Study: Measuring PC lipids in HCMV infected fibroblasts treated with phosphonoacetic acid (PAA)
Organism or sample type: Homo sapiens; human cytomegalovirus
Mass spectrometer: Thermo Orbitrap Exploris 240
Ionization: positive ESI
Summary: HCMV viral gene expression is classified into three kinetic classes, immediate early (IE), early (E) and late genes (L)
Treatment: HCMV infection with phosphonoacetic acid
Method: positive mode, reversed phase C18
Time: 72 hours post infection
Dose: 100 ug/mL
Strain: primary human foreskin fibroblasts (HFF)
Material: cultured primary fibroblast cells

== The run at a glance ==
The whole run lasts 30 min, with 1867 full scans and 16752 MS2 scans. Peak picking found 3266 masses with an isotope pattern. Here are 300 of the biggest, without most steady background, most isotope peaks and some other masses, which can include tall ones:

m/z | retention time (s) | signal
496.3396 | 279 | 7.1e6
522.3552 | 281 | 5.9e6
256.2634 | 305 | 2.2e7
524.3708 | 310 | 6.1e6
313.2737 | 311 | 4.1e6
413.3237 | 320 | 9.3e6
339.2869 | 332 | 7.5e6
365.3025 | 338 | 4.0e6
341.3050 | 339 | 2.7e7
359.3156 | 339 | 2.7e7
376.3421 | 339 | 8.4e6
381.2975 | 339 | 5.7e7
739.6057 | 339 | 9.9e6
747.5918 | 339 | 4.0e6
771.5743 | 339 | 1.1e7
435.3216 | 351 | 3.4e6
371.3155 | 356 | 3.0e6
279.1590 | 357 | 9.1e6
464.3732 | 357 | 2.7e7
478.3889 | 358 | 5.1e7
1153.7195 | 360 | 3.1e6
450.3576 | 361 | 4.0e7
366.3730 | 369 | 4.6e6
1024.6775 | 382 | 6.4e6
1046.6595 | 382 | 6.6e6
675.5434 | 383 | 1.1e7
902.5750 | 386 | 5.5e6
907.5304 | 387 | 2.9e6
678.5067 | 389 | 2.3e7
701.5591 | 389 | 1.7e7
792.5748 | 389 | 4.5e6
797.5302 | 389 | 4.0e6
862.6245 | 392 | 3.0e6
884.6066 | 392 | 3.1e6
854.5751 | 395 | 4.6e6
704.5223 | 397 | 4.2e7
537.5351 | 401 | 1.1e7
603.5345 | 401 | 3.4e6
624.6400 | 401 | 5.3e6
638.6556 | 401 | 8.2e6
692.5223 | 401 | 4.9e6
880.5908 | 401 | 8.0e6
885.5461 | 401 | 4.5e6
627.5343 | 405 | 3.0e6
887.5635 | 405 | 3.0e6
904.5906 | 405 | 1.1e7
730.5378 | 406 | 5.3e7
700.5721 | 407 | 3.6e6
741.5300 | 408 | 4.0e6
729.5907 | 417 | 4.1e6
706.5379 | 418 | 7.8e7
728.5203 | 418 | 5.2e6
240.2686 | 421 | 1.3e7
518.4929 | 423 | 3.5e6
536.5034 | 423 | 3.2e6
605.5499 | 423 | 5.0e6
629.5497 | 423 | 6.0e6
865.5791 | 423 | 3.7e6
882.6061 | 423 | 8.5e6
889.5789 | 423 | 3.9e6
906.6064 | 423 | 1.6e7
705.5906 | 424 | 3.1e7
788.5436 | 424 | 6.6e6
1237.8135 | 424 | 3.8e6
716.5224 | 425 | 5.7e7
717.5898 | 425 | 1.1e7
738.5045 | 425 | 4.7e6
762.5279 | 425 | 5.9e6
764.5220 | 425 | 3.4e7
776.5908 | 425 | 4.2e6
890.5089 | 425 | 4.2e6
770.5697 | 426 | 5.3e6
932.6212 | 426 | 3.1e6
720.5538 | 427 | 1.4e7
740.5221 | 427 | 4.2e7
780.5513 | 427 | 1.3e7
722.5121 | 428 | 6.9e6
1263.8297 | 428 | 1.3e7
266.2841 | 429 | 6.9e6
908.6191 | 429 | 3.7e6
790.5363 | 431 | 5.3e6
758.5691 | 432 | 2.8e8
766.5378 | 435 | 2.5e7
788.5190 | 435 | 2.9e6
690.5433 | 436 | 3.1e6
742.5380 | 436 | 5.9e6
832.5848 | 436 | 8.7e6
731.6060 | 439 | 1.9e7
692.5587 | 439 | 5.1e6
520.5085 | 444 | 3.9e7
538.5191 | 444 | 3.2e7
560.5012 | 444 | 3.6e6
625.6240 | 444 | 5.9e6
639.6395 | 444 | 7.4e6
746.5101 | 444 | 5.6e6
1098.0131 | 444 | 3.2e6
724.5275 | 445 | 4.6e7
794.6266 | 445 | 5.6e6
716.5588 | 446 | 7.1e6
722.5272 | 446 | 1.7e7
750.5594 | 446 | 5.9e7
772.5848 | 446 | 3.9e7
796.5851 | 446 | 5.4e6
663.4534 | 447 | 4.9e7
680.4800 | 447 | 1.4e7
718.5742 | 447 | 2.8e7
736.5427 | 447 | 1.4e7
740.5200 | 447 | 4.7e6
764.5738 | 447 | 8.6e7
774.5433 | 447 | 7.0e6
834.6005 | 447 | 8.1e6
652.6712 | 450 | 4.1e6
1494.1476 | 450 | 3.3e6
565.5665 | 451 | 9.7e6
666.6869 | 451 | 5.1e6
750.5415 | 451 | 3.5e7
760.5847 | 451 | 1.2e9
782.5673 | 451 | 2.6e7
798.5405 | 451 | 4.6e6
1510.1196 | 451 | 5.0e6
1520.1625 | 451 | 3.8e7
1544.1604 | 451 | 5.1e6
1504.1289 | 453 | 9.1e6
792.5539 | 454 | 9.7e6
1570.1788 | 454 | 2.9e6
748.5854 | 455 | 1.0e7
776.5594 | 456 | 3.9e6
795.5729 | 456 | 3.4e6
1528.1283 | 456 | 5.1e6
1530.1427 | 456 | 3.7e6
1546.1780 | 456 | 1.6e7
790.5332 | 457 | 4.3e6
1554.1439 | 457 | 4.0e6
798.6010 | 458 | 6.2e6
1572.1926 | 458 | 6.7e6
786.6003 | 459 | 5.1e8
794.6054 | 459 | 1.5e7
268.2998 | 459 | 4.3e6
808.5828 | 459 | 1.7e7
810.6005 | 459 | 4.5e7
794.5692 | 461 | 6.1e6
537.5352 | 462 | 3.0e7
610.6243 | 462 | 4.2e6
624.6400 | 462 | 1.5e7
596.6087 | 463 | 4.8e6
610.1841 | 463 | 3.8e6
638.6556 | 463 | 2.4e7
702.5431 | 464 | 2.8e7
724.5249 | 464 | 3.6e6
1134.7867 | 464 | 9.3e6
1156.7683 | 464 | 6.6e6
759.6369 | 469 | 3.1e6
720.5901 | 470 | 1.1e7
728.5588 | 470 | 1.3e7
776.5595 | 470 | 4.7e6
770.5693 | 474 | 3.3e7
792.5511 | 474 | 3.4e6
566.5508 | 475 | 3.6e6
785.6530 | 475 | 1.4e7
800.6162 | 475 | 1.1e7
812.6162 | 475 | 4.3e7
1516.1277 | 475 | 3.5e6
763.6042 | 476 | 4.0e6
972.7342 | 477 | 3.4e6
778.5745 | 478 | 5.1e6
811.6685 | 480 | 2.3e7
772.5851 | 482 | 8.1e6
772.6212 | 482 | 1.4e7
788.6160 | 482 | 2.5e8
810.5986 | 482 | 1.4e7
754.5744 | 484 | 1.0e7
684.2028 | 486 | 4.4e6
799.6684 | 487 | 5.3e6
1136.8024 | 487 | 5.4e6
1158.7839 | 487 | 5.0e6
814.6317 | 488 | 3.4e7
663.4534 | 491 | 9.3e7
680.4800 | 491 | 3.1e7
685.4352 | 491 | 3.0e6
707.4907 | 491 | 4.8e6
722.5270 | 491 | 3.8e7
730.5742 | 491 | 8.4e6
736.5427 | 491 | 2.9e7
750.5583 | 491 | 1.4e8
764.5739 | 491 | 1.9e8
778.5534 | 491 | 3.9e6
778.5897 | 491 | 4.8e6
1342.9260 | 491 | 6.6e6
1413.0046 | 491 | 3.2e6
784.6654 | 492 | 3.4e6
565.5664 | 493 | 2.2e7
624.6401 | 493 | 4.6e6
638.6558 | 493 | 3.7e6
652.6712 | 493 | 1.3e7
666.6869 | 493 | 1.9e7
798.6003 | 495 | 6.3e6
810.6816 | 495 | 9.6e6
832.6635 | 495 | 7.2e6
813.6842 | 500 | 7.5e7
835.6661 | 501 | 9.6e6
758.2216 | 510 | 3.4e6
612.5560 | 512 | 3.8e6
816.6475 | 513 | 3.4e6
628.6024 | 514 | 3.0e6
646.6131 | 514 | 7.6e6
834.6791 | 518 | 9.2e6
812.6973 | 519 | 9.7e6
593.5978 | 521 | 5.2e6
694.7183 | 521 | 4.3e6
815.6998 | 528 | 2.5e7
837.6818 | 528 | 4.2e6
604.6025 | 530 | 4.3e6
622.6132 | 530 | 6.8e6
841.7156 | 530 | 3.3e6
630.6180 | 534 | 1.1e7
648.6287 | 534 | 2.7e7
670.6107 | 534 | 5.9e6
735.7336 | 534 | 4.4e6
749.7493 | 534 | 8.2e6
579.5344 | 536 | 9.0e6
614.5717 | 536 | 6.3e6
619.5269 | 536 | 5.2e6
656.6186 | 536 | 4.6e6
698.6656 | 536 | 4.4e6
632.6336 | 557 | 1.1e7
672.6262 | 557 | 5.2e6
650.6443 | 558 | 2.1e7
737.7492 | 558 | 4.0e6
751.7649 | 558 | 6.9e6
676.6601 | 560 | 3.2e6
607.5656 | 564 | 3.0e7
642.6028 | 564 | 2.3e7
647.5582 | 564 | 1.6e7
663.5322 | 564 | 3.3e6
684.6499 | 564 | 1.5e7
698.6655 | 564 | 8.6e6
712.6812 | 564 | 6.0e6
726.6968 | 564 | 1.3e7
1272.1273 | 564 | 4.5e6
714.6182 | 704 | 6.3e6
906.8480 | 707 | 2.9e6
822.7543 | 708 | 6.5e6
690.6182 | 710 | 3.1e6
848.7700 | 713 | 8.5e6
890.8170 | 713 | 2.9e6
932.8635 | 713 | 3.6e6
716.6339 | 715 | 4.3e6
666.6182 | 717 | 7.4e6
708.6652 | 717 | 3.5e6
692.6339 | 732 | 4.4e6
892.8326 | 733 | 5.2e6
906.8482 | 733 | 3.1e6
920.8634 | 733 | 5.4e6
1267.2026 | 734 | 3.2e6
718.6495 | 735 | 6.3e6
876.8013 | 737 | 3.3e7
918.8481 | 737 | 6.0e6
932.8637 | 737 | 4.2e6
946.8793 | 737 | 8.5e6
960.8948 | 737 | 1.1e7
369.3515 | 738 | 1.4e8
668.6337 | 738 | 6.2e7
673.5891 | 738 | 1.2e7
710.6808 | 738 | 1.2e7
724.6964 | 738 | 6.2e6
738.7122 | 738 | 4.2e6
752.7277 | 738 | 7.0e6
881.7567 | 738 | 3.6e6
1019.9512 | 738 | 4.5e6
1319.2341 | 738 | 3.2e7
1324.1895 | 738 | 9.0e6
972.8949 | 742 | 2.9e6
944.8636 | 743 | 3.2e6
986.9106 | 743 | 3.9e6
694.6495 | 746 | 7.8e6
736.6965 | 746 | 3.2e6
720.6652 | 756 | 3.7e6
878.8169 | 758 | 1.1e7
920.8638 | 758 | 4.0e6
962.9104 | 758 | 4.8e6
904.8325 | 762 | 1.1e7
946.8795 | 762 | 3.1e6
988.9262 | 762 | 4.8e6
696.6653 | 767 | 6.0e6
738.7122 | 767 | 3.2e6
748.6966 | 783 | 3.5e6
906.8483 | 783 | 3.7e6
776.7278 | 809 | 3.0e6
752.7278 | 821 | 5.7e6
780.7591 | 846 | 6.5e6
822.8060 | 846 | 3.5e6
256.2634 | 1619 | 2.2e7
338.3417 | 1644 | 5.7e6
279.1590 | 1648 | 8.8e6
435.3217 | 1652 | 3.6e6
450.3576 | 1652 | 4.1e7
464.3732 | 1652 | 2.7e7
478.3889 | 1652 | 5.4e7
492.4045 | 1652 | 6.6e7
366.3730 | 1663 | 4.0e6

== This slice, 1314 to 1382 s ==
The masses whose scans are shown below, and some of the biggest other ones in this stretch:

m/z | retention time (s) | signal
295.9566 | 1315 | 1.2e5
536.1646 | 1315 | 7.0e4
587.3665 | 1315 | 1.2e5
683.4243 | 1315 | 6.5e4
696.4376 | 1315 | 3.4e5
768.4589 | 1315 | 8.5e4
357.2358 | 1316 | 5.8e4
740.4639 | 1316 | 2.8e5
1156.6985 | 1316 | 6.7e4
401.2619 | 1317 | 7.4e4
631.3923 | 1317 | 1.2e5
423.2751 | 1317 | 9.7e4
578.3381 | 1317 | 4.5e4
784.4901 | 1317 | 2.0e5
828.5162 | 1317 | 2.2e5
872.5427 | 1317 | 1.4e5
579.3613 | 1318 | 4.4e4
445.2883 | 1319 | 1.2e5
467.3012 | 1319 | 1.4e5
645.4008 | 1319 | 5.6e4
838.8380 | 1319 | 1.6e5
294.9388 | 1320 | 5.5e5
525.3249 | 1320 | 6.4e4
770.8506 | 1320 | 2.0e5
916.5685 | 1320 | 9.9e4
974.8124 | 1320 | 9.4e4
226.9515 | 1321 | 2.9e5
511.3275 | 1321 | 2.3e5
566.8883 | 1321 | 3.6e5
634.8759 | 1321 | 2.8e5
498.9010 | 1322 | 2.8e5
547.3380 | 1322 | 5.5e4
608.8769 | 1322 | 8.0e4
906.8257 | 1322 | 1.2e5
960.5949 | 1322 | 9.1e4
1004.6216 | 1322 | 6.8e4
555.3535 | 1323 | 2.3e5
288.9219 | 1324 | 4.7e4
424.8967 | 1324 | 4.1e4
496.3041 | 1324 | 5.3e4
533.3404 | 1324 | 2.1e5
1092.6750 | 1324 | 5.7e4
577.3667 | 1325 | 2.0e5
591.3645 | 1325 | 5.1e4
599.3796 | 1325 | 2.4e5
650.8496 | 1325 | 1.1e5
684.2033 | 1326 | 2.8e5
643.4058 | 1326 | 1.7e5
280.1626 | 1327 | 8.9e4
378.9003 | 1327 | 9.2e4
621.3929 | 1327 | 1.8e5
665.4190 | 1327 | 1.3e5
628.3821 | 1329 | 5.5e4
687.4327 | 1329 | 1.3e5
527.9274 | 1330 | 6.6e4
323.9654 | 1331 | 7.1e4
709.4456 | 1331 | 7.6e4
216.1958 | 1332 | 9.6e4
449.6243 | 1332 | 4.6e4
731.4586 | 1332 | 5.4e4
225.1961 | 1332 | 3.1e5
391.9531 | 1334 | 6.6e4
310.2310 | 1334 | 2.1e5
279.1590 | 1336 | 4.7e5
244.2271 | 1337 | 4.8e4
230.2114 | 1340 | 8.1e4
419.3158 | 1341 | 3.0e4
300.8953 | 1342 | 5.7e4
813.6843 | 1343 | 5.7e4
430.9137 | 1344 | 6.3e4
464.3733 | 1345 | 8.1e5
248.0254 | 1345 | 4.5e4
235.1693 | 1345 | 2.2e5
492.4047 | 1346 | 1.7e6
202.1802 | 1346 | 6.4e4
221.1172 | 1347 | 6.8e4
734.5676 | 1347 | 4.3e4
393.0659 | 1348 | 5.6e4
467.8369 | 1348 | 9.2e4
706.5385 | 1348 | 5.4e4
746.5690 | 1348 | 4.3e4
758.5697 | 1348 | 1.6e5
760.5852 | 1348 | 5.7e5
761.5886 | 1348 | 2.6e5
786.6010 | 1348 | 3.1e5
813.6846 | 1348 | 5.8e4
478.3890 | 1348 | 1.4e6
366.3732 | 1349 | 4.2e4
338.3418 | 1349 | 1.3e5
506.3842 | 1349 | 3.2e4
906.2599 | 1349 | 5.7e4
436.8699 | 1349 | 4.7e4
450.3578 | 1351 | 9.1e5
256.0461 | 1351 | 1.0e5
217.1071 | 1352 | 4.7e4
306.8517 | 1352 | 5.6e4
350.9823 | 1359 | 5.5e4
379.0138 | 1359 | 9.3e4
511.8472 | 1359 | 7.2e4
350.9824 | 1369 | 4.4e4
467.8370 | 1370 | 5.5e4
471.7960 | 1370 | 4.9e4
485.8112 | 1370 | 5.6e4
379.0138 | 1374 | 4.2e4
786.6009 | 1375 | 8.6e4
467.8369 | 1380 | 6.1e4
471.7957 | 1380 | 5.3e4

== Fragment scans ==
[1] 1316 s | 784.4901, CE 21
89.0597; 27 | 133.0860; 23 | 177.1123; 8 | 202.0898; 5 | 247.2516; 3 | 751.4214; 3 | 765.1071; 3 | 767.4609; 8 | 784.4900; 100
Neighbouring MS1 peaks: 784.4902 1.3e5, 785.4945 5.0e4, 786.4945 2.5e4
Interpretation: Likely HO-PEG17-OH, OCCOCCOCCOCCOCCOCCOCCOCCOCCOCCOCCOCCOCCOCCOCCOCCOCCO (C34H70O18, [M+NH4]+). Class: Organooxygen compounds.
Peak assignments:
89.0597 = C4H9O2+
133.0860 = C6H13O3+
177.1123 = C8H17O4+
784.4900 = C34H74NO18+ (precursor)
Candidates for C34H70O18 [M+NH4]+, with the chance of each:
0.82 HO-PEG17-OH, OCCOCCOCCOCCOCCOCCOCCOCCOCCOCCOCCOCCOCCOCCOCCOCCOCCO
0.18 other

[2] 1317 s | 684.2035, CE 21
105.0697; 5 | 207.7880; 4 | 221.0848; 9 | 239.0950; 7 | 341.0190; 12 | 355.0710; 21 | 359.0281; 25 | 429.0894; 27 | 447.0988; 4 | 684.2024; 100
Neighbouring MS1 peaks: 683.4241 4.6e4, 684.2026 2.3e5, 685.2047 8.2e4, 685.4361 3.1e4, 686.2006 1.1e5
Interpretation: Likely siloxane background ion.

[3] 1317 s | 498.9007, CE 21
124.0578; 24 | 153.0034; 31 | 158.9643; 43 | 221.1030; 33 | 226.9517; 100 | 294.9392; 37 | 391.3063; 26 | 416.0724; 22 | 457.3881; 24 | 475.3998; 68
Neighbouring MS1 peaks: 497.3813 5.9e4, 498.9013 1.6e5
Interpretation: Likely salt cluster ion.

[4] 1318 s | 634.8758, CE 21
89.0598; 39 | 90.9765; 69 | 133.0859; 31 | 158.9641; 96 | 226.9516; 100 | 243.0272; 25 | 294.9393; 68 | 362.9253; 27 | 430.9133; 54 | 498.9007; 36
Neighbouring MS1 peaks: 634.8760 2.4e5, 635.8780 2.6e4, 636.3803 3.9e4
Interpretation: Likely salt cluster ion.

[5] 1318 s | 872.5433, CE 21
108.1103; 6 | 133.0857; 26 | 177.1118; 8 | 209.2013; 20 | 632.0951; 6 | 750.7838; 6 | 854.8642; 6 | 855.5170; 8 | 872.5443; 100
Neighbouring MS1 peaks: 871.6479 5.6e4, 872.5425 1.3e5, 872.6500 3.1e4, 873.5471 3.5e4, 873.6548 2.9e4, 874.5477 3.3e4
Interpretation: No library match. No confident formula. Mass differences fit NH3 to 855.5170.

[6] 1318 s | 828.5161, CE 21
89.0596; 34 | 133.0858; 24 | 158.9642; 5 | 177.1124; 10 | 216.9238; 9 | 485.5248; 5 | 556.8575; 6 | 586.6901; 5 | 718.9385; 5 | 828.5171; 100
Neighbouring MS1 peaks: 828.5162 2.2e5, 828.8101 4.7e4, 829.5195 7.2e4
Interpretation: Tentatively OCCOCCOCCOCCOCCOCCOCCOCCOCCOCCOCCOCCOCCOCCOCCOCCOCCOCCO (C36H74O19, [M+NH4]+).
Peak assignments:
89.0596 = C4H9O2+
133.0858 = C6H13O3+
177.1124 = C8H17O4+
828.5171 = C36H78NO19+ (precursor)
Candidates for C36H74O19 [M+NH4]+, with the chance of each:
0.66 OCCOCCOCCOCCOCCOCCOCCOCCOCCOCCOCCOCCOCCOCCOCCOCCOCCOCCO
0.34 other

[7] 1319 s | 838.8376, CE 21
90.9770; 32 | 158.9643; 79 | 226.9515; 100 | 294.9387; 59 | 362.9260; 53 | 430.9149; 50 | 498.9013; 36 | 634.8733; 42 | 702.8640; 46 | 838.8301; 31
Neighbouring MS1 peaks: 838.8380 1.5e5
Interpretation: Likely salt cluster ion.

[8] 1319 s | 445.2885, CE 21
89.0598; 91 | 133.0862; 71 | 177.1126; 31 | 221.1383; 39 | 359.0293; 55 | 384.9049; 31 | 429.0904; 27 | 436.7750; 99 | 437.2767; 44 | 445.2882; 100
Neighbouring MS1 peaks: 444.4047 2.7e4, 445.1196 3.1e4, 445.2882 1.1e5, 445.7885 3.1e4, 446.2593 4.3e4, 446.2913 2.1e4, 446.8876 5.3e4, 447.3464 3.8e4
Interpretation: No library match. No confident formula.

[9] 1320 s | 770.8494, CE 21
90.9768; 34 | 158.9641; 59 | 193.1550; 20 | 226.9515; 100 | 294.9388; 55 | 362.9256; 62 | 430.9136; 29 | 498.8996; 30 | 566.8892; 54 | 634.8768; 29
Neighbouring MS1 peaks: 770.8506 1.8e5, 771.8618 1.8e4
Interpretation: Likely salt cluster ion.

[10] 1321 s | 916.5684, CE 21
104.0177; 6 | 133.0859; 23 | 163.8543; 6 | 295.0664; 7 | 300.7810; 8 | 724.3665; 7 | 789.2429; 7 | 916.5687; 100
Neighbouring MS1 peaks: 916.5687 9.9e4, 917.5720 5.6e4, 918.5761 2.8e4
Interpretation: Ion formula probably C40H86NO21+. This scan alone may not settle the call.

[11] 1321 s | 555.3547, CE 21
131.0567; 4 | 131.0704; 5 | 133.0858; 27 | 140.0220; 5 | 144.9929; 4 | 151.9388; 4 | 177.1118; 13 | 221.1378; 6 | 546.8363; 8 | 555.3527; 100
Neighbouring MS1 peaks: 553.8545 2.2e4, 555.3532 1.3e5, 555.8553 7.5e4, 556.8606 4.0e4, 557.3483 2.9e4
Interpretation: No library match. No confident formula.

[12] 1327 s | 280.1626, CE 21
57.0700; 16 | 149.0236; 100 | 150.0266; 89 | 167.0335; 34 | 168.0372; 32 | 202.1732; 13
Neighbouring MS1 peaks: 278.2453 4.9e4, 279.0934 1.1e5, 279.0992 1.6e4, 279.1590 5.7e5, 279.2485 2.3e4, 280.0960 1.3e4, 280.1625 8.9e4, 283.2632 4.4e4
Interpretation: C16H23O4+; most likely C16H22O4 as [M+H]+. No structure assigned. The selected precursor is its M+1 isotope peak.

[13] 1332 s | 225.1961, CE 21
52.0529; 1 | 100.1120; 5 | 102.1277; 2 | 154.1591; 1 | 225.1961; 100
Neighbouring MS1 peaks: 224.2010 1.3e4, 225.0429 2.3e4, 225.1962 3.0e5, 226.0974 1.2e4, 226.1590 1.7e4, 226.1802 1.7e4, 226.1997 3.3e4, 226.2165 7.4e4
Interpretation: Composition C13H25N2O+; not identified further.
Peak assignments:
100.1120 = C6H14N+
102.1277 = C6H16N+
154.1591 = C10H20N+ (C3H5NO lost)
225.1961 = C13H25N2O+ (precursor)

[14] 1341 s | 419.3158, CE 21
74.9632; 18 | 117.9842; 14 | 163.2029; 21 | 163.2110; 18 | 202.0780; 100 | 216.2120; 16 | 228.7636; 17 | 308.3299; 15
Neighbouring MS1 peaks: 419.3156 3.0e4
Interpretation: Ion formula probably C26H43O4+. This scan alone may not settle the call. Much of the strong signal is not assigned to this ion.

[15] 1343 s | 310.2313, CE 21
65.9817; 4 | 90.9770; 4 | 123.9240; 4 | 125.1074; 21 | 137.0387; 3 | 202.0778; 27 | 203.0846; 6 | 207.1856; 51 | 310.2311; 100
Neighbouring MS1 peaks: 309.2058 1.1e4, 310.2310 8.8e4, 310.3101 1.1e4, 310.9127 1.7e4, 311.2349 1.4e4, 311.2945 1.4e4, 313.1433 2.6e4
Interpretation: Tentatively N,N'-dicyclohexylthiomorpholine-4-carboximidamide, C1CCC(N=C(NC2CCCCC2)N2CCSCC2)CC1 (C17H31N3S, [M+H]+). This scan alone may not settle the call.
Peak assignments:
125.1074 = C7H13N2+
207.1856 = C13H23N2+
310.2311 = C17H32N3S+ (precursor)
Candidates for C17H31N3S [M+H]+, with the chance of each:
0.52 N,N'-dicyclohexylthiomorpholine-4-carboximidamide, C1CCC(N=C(NC2CCCCC2)N2CCSCC2)CC1
0.48 other

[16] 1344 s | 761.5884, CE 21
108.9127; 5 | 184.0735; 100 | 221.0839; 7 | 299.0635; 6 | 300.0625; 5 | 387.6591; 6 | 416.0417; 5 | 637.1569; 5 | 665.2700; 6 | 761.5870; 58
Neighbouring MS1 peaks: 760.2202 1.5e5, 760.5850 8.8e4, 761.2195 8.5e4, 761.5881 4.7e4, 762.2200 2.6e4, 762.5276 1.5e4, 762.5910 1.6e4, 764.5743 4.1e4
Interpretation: C42H83NO8P+; most likely C42H82NO8P as [M+H]+. No structure assigned. Class: Glycerophospholipids. The selected precursor is its M+1 isotope peak. The spectrum may be mixed.

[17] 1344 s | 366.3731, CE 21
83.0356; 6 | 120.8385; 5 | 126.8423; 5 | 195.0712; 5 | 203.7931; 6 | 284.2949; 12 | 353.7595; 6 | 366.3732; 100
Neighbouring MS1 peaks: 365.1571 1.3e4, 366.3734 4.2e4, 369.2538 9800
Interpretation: Ion formula probably C24H48NO+.

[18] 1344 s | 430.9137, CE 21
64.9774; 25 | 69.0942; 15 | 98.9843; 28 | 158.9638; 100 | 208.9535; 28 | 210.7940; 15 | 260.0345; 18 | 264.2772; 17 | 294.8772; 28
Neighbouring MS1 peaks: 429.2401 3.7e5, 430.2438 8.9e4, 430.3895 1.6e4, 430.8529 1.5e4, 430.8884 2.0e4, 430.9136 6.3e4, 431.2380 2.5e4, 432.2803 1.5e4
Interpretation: Likely salt cluster ion. The spectrum may be mixed.

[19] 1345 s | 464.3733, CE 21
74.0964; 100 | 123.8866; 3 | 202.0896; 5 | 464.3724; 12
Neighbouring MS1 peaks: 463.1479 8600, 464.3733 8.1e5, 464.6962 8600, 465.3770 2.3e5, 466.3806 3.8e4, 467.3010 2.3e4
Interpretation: Ion formula probably C28H50NO4+.
Peak assignments:
74.0964 = C4H12N+
464.3724 = C28H50NO4+ (precursor)

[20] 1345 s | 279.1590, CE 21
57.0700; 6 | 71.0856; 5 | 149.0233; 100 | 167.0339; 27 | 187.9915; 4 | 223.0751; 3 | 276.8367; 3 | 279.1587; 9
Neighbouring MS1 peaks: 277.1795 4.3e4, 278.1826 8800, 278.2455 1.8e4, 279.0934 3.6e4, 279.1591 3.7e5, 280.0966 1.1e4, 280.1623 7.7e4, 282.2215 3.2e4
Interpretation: Tentatively MEHP, CCCCC(CC)COC(=O)c1ccccc1C(=O)O (C16H22O4, [M+H]+).
Peak assignments:
57.0700 = C4H9+
71.0856 = C5H11+
149.0233 = C8H5O3+
167.0339 = C8H7O4+
279.1587 = C16H23O4+ (precursor)
Candidates for C16H22O4 [M+H]+, with the chance of each:
0.66 MEHP, CCCCC(CC)COC(=O)c1ccccc1C(=O)O
0.04 Octyl hydrogen phthalate, CCCCCCCCOC(=O)c1ccccc1C(=O)O
0.30 other

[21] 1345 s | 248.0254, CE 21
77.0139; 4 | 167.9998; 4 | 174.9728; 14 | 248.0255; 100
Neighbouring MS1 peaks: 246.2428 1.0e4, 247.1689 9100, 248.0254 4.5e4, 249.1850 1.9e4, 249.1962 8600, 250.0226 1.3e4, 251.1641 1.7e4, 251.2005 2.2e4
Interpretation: Ion formula probably C8H11ClN3O2S+.
Peak assignments:
77.0139 = C4HN2+
167.9998 = C3H7ClN3OS+ (C5H4O lost)
174.9728 = C5H4ClN2OS+ (C3H7NO lost)
248.0255 = C8H11ClN3O2S+ (precursor)

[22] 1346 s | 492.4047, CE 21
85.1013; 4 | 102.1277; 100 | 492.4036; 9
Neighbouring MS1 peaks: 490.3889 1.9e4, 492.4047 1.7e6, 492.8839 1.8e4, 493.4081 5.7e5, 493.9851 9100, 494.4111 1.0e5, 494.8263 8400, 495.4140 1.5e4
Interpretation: Tentatively CCCCCCNC(=O)CCC(C)C1CCC2C3C(O)CC4CC(O)CCC4(C)C3CC(O)C12C (C30H53NO4, [M+H]+).
Peak assignments:
102.1277 = C6H16N+
492.4036 = C30H54NO4+ (precursor)
Candidates for C30H53NO4 [M+H]+, with the chance of each:
0.51 CCCCCCNC(=O)CCC(C)C1CCC2C3C(O)CC4CC(O)CCC4(C)C3CC(O)C12C
0.04 CCCCCCNC(=O)CCC(C)C1CCC2C3C(O)C(O)C4CC(O)CCC4(C)C3CCC12C (in silico)
0.45 other

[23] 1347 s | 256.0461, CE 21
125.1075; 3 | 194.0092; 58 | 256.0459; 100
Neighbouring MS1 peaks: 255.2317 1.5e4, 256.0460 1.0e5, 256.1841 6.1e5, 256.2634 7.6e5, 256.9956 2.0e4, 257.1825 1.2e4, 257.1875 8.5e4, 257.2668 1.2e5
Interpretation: Composition C11H14NO2S2+; not identified further. This scan alone may not settle the call. The spectrum may be mixed.
Peak assignments:
194.0092 = C9H8NS2+ (C2H6O2 lost)
256.0459 = C11H14NO2S2+ (precursor)

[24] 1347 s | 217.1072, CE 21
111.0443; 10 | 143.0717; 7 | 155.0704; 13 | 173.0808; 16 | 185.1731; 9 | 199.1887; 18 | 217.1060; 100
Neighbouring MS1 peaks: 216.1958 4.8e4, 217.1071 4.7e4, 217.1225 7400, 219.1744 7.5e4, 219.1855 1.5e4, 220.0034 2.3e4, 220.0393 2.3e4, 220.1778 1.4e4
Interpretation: Ion formula probably C10H17O5+. This spectrum alone may not be enough to confirm it.
Peak assignments:
111.0443 = C6H7O2+
155.0704 = C8H11O3+ (C2H6O2 lost)
173.0808 = C8H13O4+ (C2H4O lost)
217.1060 = C10H17O5+ (precursor)
Candidates, with the chance of each:
0.10 bis(2-hydroxyethyl) hexanedioate, O=C(CCCCC(=O)OCCO)OCCO as [M+H-H2O]+
0.10 Lactone G (AA-DEG), O=C1CCCCC(=O)OCCOCCO1 as [M+H]+
0.07 6-[2-(2-hydroxyethoxy)ethoxy]-6-oxohexanoic acid, O=C(O)CCCCC(=O)OCCOCCO as [M+H-H2O]+
0.73 other

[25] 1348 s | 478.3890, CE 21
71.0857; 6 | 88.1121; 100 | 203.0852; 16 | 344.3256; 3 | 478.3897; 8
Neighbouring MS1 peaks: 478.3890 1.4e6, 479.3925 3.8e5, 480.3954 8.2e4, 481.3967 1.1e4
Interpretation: Ion formula probably C29H52NO4+.
Peak assignments:
71.0857 = C5H11+
88.1121 = C5H14N+
478.3897 = C29H52NO4+ (precursor)

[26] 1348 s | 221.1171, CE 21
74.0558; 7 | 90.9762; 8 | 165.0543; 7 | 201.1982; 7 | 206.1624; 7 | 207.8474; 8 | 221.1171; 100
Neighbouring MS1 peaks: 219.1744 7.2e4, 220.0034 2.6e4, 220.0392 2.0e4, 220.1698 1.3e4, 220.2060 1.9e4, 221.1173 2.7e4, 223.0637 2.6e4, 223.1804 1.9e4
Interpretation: Ion formula probably C13H17O3+. This scan alone may not settle the call.

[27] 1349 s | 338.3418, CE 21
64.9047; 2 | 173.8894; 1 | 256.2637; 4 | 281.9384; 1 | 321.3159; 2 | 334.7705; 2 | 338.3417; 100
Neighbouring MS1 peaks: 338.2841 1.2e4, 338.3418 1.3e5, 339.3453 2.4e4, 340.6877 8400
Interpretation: Ion formula probably C22H44NO+.

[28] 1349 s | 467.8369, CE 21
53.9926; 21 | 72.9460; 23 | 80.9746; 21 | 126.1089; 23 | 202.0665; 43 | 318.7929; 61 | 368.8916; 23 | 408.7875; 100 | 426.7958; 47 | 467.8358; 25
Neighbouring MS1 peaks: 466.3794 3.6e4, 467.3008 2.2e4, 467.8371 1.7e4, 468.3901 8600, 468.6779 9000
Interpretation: Likely inorganic or metal-containing ion. The spectrum may be mixed.

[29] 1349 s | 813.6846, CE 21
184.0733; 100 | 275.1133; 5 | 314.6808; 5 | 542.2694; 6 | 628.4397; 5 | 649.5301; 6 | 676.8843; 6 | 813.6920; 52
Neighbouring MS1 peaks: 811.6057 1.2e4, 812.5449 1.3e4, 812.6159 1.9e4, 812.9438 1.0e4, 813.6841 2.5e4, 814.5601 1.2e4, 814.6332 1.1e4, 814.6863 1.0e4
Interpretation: Fragments are those of a sphingomyelin. Mass fits SM 42:2;O2, C47H93N2O6P, as [M+H]+. Only the total of carbons and double bonds is known.
Peak assignments:
184.0733 = C5H15NO4P+
813.6920 = C47H94N2O6P+ (precursor)

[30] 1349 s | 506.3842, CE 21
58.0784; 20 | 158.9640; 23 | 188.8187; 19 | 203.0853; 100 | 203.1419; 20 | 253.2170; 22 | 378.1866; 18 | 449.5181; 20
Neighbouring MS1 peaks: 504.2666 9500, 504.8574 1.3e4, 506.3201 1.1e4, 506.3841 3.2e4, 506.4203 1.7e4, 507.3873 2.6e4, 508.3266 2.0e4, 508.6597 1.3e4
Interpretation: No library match. No confident formula.

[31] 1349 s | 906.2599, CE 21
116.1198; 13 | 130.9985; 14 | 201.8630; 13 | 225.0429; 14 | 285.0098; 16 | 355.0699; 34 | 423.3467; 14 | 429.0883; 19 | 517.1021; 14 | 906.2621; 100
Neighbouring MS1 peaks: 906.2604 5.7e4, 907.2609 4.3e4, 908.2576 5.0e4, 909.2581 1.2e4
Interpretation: Likely siloxane background ion. This scan alone may not settle the call.

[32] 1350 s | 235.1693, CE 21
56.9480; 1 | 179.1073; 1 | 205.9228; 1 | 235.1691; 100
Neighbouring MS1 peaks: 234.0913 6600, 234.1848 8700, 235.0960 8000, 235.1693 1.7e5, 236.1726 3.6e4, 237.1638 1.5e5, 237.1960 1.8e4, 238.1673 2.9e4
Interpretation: Ion formula probably C15H23O2+.

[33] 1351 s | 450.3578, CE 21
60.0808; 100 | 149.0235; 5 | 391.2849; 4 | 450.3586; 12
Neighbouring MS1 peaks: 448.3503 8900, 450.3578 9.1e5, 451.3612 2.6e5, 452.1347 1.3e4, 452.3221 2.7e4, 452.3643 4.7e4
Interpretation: Composition C27H48NO4+; not identified further.
Peak assignments:
60.0808 = C3H10N+
149.0235 = C8H5O3+
391.2849 = C24H39O4+ (C3H9N lost)
450.3586 = C27H48NO4+ (precursor)

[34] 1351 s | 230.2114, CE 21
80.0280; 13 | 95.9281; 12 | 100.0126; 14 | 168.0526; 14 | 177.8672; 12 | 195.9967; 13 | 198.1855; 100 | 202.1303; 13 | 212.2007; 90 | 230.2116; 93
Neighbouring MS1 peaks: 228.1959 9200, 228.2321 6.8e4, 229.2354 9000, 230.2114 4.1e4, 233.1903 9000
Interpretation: Composition C13H28NO2+; not identified further.
Peak assignments:
198.1855 = C12H24NO+ (CH4O lost)
212.2007 = C13H26NO+ (H2O lost)
230.2116 = C13H28NO2+ (precursor)

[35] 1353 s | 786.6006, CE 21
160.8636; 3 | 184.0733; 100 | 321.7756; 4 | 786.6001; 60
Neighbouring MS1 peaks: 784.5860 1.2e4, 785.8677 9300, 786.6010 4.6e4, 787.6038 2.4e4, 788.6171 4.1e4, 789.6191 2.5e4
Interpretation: Composition C44H85NO8P+; not identified further.
Peak assignments:
184.0733 = C5H15NO4P+
786.6001 = C44H85NO8P+ (precursor)

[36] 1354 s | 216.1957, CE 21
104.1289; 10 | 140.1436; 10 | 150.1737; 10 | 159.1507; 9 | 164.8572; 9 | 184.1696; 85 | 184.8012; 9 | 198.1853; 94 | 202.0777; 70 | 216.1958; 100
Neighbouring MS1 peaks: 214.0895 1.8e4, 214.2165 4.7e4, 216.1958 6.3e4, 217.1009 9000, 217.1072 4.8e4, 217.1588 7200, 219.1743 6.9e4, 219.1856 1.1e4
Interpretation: Composition C12H26NO2+; not identified further.
Peak assignments:
140.1436 = C9H18N+ (C3H8O2 lost)
184.1696 = C11H22NO+ (CH4O lost)
198.1853 = C12H24NO+ (H2O lost)
216.1958 = C12H26NO2+ (precursor)

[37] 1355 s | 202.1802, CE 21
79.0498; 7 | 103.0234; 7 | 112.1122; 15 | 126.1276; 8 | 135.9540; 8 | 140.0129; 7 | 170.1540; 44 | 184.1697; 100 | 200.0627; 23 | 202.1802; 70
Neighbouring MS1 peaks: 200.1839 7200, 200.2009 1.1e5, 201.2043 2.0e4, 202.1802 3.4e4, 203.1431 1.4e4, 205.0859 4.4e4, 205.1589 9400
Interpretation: C11H24NO2+; most likely C11H23NO2 as [M+H]+. No structure assigned.
Peak assignments:
112.1122 = C7H14N+ (C4H10O2 lost)
126.1276 = C8H16N+ (C3H8O2 lost)
170.1540 = C10H20NO+ (CH4O lost)
184.1697 = C11H22NO+ (H2O lost)
202.1802 = C11H24NO2+ (precursor)
Candidates for C11H23NO2 [M+H]+, with the chance of each:
0.11 11-aminoundecanoicacid, NCCCCCCCCCCC(=O)O
0.89 other

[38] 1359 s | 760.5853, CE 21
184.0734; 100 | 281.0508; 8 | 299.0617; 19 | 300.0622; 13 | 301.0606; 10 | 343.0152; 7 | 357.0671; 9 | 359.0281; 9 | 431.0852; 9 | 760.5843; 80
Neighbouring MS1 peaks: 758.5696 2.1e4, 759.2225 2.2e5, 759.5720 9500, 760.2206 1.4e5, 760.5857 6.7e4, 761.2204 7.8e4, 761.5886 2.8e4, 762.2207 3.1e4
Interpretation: C42H83NO8P+; most likely C42H82NO8P as [M+H]+. No structure assigned. Class: Glycerophospholipids.
Peak assignments:
184.0734 = C5H15NO4P+
760.5843 = C42H83NO8P+ (precursor)

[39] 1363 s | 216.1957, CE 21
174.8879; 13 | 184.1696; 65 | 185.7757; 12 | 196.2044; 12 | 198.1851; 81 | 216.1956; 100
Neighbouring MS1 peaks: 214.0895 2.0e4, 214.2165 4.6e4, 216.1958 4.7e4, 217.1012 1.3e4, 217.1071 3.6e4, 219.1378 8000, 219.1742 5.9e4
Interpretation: C12H26NO2+; most likely C12H25NO2 as [M+H]+. No structure assigned.
Peak assignments:
184.1696 = C11H22NO+ (CH4O lost)
198.1851 = C12H24NO+ (H2O lost)
216.1956 = C12H26NO2+ (precursor)

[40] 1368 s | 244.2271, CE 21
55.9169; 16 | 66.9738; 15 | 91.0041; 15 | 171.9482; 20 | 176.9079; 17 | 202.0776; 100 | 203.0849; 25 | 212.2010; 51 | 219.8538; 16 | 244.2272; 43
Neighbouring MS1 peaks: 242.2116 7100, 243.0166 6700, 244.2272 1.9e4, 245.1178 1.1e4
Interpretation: Composition C14H30NO2+; not identified further. This scan alone may not settle the call. Much of the strong signal is not assigned to this ion.

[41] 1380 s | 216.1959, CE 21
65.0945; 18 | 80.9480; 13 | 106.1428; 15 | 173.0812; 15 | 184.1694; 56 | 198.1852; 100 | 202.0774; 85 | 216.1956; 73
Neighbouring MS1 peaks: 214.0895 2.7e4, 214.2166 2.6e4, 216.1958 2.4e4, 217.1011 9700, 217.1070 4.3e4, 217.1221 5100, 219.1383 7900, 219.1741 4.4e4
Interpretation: Composition C12H26NO2+; not identified further.
Peak assignments:
184.1694 = C11H22NO+ (CH4O lost)
198.1852 = C12H24NO+ (H2O lost)
216.1956 = C12H26NO2+ (precursor)

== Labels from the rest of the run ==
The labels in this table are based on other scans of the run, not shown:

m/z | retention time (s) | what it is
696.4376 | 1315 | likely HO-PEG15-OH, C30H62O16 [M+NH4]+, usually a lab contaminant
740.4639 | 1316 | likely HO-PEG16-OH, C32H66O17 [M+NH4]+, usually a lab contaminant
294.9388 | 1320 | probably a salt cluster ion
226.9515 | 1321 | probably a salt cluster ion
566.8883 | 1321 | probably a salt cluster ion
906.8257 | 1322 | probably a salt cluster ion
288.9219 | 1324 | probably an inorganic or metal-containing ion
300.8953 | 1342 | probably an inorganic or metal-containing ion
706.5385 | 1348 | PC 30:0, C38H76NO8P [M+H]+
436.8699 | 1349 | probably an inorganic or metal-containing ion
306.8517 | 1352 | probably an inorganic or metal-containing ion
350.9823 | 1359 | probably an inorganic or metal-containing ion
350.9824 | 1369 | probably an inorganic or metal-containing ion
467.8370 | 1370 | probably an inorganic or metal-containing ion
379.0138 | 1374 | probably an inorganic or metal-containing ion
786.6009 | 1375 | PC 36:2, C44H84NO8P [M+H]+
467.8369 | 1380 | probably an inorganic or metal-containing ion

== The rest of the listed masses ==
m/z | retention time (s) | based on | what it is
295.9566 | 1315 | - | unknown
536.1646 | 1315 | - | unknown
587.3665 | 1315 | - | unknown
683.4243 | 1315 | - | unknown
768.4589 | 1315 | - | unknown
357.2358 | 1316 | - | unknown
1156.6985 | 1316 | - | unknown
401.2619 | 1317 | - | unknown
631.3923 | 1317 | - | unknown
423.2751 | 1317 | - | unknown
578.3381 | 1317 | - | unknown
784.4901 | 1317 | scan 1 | likely HO-PEG17-OH, C34H70O18 [M+NH4]+, usually a lab contaminant
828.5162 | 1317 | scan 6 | tentatively OCCOCCOCCOCCOCCOCCOCCOCCOCCOCCOCCOCCOCCOCCOCCOCCOCCOCCO, C36H74O19 [M+NH4]+, usually a lab contaminant
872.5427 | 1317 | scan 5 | unknown
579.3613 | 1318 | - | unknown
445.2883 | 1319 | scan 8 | unknown
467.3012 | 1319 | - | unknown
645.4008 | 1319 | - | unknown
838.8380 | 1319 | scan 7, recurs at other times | probably a salt cluster ion (perhaps background, or a peak's tail)
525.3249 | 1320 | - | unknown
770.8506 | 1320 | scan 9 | probably a salt cluster ion
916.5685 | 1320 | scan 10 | tentatively C40H86NO21+
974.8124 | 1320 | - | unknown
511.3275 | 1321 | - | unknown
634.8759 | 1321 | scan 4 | probably a salt cluster ion
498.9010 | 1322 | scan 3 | probably a salt cluster ion
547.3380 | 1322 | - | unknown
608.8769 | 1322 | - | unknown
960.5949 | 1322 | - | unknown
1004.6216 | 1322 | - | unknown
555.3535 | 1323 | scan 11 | unknown
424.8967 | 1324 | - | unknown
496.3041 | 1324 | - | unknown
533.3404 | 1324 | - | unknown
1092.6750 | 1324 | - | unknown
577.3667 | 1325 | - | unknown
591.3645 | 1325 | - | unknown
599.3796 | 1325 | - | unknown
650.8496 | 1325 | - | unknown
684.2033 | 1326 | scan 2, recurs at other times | probably a siloxane background ion (perhaps background, or a peak's tail)
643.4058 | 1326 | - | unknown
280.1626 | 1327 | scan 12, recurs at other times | perhaps an isotope peak of C16H23O4+ (perhaps background, or a peak's tail)
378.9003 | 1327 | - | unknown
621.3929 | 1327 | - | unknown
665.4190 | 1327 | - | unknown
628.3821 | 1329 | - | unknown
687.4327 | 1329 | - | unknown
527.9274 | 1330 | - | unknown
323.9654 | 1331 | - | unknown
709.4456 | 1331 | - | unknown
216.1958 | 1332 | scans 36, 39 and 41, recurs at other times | probably C12H25NO2 [M+H]+ (perhaps background, or a peak's tail)
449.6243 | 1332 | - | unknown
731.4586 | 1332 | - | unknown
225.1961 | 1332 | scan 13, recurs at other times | C13H25N2O+ (perhaps background, or a peak's tail)
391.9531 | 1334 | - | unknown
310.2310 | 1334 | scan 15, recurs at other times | tentatively N,N'-dicyclohexylthiomorpholine-4-carboximidamide, C17H31N3S [M+H]+ (perhaps background, or a peak's tail)
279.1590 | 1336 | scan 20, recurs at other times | tentatively MEHP, C16H22O4 [M+H]+, usually a lab contaminant (perhaps background, or a peak's tail)
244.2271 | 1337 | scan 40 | probably C14H30NO2+ (the spectrum may be mixed)
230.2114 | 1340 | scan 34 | C13H28NO2+
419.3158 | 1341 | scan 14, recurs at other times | tentatively C26H43O4+ (the spectrum may be mixed) (perhaps background, or a peak's tail)
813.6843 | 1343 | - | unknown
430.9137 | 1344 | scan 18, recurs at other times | probably a salt cluster ion (perhaps background, or a peak's tail)
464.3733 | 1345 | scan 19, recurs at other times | tentatively C28H50NO4+ (perhaps background, or a peak's tail)
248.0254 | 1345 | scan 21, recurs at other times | tentatively C8H11ClN3O2S+ (perhaps background, or a peak's tail)
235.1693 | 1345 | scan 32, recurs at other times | tentatively C15H23O2+ (perhaps background, or a peak's tail)
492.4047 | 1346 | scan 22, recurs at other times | tentatively CCCCCCNC(=O)CCC(C)C1CCC2C3C(O)CC4CC(O)CCC4(C)C3CC(O)C12C, C30H53NO4 [M+H]+ (perhaps background, or a peak's tail)
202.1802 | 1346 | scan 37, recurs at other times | probably C11H23NO2 [M+H]+ (perhaps background, or a peak's tail)
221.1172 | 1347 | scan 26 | tentatively C13H17O3+
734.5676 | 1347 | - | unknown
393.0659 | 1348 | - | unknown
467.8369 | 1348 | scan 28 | probably an inorganic or metal-containing ion
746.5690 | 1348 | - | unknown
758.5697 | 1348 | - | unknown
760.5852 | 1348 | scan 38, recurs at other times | probably C42H82NO8P [M+H]+ (perhaps background, or a peak's tail)
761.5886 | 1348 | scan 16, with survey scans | probably an isotope peak of 760.5852
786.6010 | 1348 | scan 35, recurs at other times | C44H85NO8P+ (perhaps background, or a peak's tail)
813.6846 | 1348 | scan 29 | SM 42:2;O2, C47H93N2O6P [M+H]+
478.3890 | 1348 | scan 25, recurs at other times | tentatively C29H52NO4+ (perhaps background, or a peak's tail)
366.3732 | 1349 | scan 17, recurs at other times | tentatively C24H48NO+ (perhaps background, or a peak's tail)
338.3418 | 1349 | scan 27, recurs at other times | tentatively C22H44NO+ (perhaps background, or a peak's tail)
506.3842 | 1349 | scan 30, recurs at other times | unknown (perhaps background, or a peak's tail)
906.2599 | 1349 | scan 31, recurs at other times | probably a siloxane background ion (perhaps background, or a peak's tail)
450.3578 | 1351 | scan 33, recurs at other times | C27H48NO4+ (perhaps background, or a peak's tail)
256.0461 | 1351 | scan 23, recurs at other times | probably C11H14NO2S2+ (the spectrum may be mixed) (perhaps background, or a peak's tail)
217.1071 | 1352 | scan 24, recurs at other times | tentatively C10H17O5+ (perhaps background, or a peak's tail)
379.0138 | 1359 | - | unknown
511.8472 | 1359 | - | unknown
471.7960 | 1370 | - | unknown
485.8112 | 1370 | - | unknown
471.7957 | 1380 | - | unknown